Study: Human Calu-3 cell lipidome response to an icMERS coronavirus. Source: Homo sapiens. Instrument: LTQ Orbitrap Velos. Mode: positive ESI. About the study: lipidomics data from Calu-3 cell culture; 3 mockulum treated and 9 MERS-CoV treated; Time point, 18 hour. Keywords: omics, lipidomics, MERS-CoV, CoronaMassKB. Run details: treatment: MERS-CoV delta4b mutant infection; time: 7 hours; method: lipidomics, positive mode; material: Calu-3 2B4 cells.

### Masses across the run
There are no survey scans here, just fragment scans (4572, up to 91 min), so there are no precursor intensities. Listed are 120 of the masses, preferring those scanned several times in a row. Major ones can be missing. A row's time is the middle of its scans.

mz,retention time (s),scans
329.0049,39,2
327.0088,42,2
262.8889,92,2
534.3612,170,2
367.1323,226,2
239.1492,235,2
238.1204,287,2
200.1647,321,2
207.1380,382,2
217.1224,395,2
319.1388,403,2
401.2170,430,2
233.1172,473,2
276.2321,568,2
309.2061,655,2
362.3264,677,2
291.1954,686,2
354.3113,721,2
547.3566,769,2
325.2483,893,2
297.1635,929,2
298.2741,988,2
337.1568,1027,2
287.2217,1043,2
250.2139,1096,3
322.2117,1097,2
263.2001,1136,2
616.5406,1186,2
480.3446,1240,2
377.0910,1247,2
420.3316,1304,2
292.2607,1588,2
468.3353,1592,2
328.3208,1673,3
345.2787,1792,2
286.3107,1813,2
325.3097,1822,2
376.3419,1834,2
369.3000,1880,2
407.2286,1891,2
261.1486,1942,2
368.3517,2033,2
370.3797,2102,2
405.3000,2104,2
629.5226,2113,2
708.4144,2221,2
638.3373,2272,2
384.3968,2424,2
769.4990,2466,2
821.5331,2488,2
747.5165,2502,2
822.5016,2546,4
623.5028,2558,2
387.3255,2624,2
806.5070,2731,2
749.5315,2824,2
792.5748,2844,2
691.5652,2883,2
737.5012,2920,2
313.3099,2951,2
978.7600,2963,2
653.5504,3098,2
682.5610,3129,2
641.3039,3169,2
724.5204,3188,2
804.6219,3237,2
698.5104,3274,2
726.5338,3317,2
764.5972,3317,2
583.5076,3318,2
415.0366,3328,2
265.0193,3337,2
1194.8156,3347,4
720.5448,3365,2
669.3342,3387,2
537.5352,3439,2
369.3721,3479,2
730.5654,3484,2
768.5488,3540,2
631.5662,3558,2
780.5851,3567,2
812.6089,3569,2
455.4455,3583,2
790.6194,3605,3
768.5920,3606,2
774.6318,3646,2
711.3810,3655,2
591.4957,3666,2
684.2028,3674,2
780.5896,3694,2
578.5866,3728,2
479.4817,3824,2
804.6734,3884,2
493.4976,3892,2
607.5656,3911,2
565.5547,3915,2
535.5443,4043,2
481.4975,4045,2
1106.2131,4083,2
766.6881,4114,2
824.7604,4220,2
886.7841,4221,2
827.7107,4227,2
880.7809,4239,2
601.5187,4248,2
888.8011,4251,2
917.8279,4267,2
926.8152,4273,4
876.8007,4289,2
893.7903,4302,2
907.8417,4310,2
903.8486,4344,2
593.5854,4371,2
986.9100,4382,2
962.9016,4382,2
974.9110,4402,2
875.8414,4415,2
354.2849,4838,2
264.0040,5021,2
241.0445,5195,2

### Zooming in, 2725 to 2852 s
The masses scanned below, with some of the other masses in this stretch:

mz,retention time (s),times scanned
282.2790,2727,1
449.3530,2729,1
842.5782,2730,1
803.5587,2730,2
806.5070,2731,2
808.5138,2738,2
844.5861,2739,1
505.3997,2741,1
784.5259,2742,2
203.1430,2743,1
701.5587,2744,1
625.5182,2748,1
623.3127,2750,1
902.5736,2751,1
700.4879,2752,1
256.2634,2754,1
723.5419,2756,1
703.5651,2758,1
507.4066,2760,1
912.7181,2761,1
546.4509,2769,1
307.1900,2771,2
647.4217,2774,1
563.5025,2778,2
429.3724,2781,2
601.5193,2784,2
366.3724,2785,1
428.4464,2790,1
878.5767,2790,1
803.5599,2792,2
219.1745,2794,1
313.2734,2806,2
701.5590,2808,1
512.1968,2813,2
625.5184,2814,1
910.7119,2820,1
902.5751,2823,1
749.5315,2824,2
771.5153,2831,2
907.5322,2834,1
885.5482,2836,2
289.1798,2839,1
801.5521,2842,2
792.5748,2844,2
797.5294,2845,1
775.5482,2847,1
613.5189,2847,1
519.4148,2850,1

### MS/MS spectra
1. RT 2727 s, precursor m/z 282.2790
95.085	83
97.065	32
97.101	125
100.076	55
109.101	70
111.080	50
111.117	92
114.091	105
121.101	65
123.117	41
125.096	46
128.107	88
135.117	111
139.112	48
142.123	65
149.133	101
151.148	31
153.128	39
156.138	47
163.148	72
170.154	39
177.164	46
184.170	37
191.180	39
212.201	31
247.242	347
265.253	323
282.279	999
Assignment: Tentatively the lipid FA 18:1 amide (C18H35NO, [M+H]+). Estimated probability 0.61.
Peak assignments: 282.279 C18H36NO+ precursor | 265.253 C18H33O+ loss of NH3 | 247.242 C18H31+ loss of H2O + NH3 | 212.201 C13H26NO+ loss of C5H10 | 184.170 C11H22NO+ loss of C7H14 | 170.154 C10H20NO+ loss of C8H16 | 156.138 C9H18NO+ loss of C9H18 | 153.128 C10H17O+ loss of C8H19N | 151.148 C11H19+ loss of C7H17NO | 149.133 C11H17+ | 142.123 C8H16NO+ loss of C10H20 | 139.112 C9H15O+ loss of C9H21N | 135.117 C10H15+ | 128.107 C7H14NO+ loss of C11H22 | 125.096 C8H13O+ loss of C10H23N | 123.117 C9H15+ loss of C9H21NO | 121.101 C9H13+ | 114.091 C6H12NO+ loss of C12H24 | 111.117 C8H15+ loss of C10H21NO | 111.080 C7H11O+ loss of C11H25N | 109.101 C8H13+ loss of C10H23NO | 100.076 C5H10NO+ loss of C13H26 | 97.101 C7H13+ loss of C11H23NO | 97.065 C6H9O+ loss of C12H27N | 95.085 C7H11+ loss of C11H25NO

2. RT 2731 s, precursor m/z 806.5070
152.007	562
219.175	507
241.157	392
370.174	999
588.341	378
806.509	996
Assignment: [M+Na]+ of C48H69N3O6; a weak lead is CC(C)Cc1cc(Cn2c(=O)n(Cc3cc(CC(C)C)c(O)c(C(C)(C)C)c3)c(=O)n(Cc3cc(CC(C)C)c(O)c(C(C)(C)C)c3)c2=O)cc(C(C)(C)C)c1O or something close to it. Estimated probability 0.51. Likely class: Benzene and substituted derivatives.
Peak assignments: 806.509 C48H69N3NaO6+ precursor | 370.174 C18H25N3NaO4+ | 241.157 C15H22NaO+ | 219.175 C15H23O+ | 152.007 C3H3N3NaO3+

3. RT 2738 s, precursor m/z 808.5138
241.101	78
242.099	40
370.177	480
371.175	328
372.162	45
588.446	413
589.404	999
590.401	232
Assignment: Tentative composition C48H69N3NaO6+. What was isolated is the M+2 isotope of that ion. Estimated probability 0.63.

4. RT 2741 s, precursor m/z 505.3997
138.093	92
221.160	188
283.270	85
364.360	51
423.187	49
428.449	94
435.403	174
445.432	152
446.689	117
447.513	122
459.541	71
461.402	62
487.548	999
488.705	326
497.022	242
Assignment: Tentative composition C30H53N2O4+. This scan alone may not settle the call.

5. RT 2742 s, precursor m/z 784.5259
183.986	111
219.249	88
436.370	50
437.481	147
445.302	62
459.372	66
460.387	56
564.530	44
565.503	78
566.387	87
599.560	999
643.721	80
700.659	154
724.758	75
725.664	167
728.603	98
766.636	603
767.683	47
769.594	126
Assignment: Tentative composition C48H70N3O6+. Another ion of the same compound would help confirm this. Some main peaks are unassigned, so the spectrum may be mixed.

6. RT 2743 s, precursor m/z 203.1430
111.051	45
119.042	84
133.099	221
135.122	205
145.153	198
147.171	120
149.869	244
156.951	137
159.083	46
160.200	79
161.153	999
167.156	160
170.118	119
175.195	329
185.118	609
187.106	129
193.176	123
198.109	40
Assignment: No formula scored well. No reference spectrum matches.

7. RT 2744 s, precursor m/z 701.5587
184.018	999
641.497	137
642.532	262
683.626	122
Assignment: Tentative composition C39H78N2O6P+. This scan alone may not settle the call.

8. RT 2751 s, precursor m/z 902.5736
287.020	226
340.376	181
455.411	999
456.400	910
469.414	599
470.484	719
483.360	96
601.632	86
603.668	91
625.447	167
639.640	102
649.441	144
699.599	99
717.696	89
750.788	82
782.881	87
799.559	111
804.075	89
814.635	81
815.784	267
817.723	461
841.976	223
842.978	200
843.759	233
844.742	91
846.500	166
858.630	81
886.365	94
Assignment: Tentative composition C47H85NO13P+. This scan alone may not settle the call.

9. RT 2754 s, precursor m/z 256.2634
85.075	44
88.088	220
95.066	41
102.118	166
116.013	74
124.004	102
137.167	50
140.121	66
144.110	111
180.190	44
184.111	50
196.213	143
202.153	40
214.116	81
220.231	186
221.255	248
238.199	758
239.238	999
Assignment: The ion is C16H34NO+.

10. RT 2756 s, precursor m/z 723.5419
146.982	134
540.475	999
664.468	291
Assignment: Tentatively the lipid SM 34:2;O2 (C39H77N2O6P, [M+Na]+). Estimated probability 0.54.
Peak assignments: 664.468 C36H68NNaO6P+ loss of C3H9N | 540.475 C34H63NNaO2+ loss of C5H14NO4P | 146.982 C2H5NaO4P+

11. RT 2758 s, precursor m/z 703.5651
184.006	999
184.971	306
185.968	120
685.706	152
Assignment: Tentative composition C39H78N2O6P+. What was isolated is the M+2 isotope of that ion.

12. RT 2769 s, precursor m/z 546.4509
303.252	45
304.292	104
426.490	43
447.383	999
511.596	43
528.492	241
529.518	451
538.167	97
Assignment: Tentative composition C34H60NO4+. Estimated probability 0.53.
Peak assignments: 447.383 C29H51O3+ loss of C5H9NO

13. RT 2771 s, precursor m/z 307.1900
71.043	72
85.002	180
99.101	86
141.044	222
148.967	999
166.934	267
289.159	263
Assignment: Tentative composition C18H27O4+. This scan alone may not settle the call. Some main peaks are unassigned, so the spectrum may be mixed.

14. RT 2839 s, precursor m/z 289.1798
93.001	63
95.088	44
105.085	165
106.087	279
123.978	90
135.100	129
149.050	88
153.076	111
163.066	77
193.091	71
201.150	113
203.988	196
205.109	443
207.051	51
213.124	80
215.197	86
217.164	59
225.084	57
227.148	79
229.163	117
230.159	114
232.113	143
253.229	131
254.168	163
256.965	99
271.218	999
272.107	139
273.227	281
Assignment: Tentative composition C18H25O3+. This scan alone may not settle the call. Some main peaks are unassigned, so the spectrum may be mixed.

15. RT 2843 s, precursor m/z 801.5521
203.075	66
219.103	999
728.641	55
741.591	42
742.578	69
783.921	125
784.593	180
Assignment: Tentative composition C48H73N4O6+. Another ion of the same compound would help confirm this.

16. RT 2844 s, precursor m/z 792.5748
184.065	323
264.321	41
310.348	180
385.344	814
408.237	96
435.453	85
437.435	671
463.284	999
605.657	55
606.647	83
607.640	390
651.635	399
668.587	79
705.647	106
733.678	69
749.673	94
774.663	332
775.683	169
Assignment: Tentative composition C42H83NO10P+. Estimated probability 0.88. Likely class: Glycerophospholipids.
Peak assignments: 607.640 C41H83O2+ loss of CNO8P | 463.284 C23H44O7P+ | 437.435 C29H57O2+ | 408.237 C22H34NO6+

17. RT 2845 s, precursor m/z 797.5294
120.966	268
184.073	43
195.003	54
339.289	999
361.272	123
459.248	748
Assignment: Tentative composition C42H79NaO10P+.
Peak assignments: 459.248 C21H41NaO7P+ | 361.272 C21H38NaO3+ | 339.289 C21H39O3+ | 195.003 C3H9NaO6P+

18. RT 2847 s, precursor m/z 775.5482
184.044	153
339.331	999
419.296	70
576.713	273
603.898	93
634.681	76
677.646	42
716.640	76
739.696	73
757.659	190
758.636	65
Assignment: Tentative composition C42H80O10P+. Some main peaks are unassigned, so the spectrum may be mixed.

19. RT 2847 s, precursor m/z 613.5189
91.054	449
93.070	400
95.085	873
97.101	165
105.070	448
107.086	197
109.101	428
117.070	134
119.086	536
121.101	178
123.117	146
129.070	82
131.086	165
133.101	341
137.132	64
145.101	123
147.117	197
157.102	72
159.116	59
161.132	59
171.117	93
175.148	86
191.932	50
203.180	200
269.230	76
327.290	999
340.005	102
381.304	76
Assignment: Tentative composition C40H69O4+.
Peak assignments: 327.290 C20H39O3+ | 203.180 C15H23+ | 175.148 C13H19+ | 171.117 C13H15+ | 161.132 C12H17+ | 159.116 C12H15+ | 157.102 C12H13+ | 147.117 C11H15+ | 145.101 C11H13+ | 137.132 C10H17+ | 133.101 C10H13+ | 131.086 C10H11+ | 129.070 C10H9+ | 123.117 C9H15+ | 121.101 C9H13+ | 119.086 C9H11+ | 117.070 C9H9+ | 109.101 C8H13+ | 107.086 C8H11+ | 105.070 C8H9+ | 97.101 C7H13+ | 95.085 C7H11+ | 93.070 C7H9+ | 91.054 C7H7+

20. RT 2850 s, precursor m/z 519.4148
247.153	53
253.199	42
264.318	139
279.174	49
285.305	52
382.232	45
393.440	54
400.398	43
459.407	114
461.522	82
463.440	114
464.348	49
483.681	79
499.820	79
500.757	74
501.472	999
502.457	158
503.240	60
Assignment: Tentative composition C31H55N2O4+. This scan alone may not settle the call. Some main peaks are unassigned, so the spectrum may be mixed.

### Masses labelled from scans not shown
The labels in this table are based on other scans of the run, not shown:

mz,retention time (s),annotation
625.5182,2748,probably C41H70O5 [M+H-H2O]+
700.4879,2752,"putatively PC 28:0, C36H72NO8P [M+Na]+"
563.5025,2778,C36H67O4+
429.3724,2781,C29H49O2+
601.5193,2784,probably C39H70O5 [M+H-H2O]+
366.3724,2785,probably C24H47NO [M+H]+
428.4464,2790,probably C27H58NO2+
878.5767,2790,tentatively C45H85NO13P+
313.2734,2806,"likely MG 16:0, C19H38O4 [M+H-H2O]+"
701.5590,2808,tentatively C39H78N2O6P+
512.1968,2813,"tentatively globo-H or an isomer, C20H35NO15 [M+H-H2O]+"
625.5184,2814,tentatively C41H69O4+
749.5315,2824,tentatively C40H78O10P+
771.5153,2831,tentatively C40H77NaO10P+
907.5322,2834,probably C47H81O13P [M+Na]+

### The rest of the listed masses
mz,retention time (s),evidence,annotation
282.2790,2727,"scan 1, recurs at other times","tentatively FA 18:1 amide, C18H35NO [M+H]+, usually a lab contaminant (perhaps background, or a peak's tail)"
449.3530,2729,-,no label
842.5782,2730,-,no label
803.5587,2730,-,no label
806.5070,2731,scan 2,"tentatively CC(C)Cc1cc(Cn2c(=O)n(Cc3cc(CC(C)C)c(O)c(C(C)(C)C)c3)c(=O)n(Cc3cc(CC(C)C)c(O)c(C(C)(C)C)c3)c2=O)cc(C(C)(C)C)c1O or an isomer, C48H69N3O6 [M+Na]+, usually a lab contaminant"
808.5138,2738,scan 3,perhaps an isotope peak of C48H69N3NaO6+
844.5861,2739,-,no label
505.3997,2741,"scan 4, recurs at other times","tentatively C30H53N2O4+ (perhaps background, or a peak's tail)"
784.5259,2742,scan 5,tentatively C48H70N3O6+ (the spectrum may be mixed)
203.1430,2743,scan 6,no label
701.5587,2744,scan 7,tentatively C39H78N2O6P+
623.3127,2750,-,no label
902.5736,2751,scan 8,tentatively C47H85NO13P+
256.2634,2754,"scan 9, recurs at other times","probably C16H34NO+ (perhaps background, or a peak's tail)"
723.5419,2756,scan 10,"tentatively SM 34:2;O2, C39H77N2O6P [M+Na]+"
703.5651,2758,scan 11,perhaps an isotope peak of C39H78N2O6P+
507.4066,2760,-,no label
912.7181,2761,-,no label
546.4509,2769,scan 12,tentatively C34H60NO4+
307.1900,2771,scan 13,tentatively C18H27O4+ (the spectrum may be mixed)
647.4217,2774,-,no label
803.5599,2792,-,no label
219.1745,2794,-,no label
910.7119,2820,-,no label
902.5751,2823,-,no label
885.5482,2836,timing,probably [M+H]+ of the molecule that gives 907.5322 (C47H81O13P)
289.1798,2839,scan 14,tentatively C18H25O3+ (the spectrum may be mixed)
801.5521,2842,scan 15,tentatively C48H73N4O6+
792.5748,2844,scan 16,tentatively C42H83NO10P+
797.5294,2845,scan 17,tentatively C42H79NaO10P+
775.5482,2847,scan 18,tentatively C42H80O10P+ (the spectrum may be mixed)
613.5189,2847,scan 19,tentatively C40H69O4+
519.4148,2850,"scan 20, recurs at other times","tentatively C31H55N2O4+ (the spectrum may be mixed) (perhaps background, or a peak's tail)"

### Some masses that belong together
- At 2834 s, 2 masses probably come from one molecule, C47H81O13P: 907.5322 [M+Na]+ and 885.5482 [M+H]+.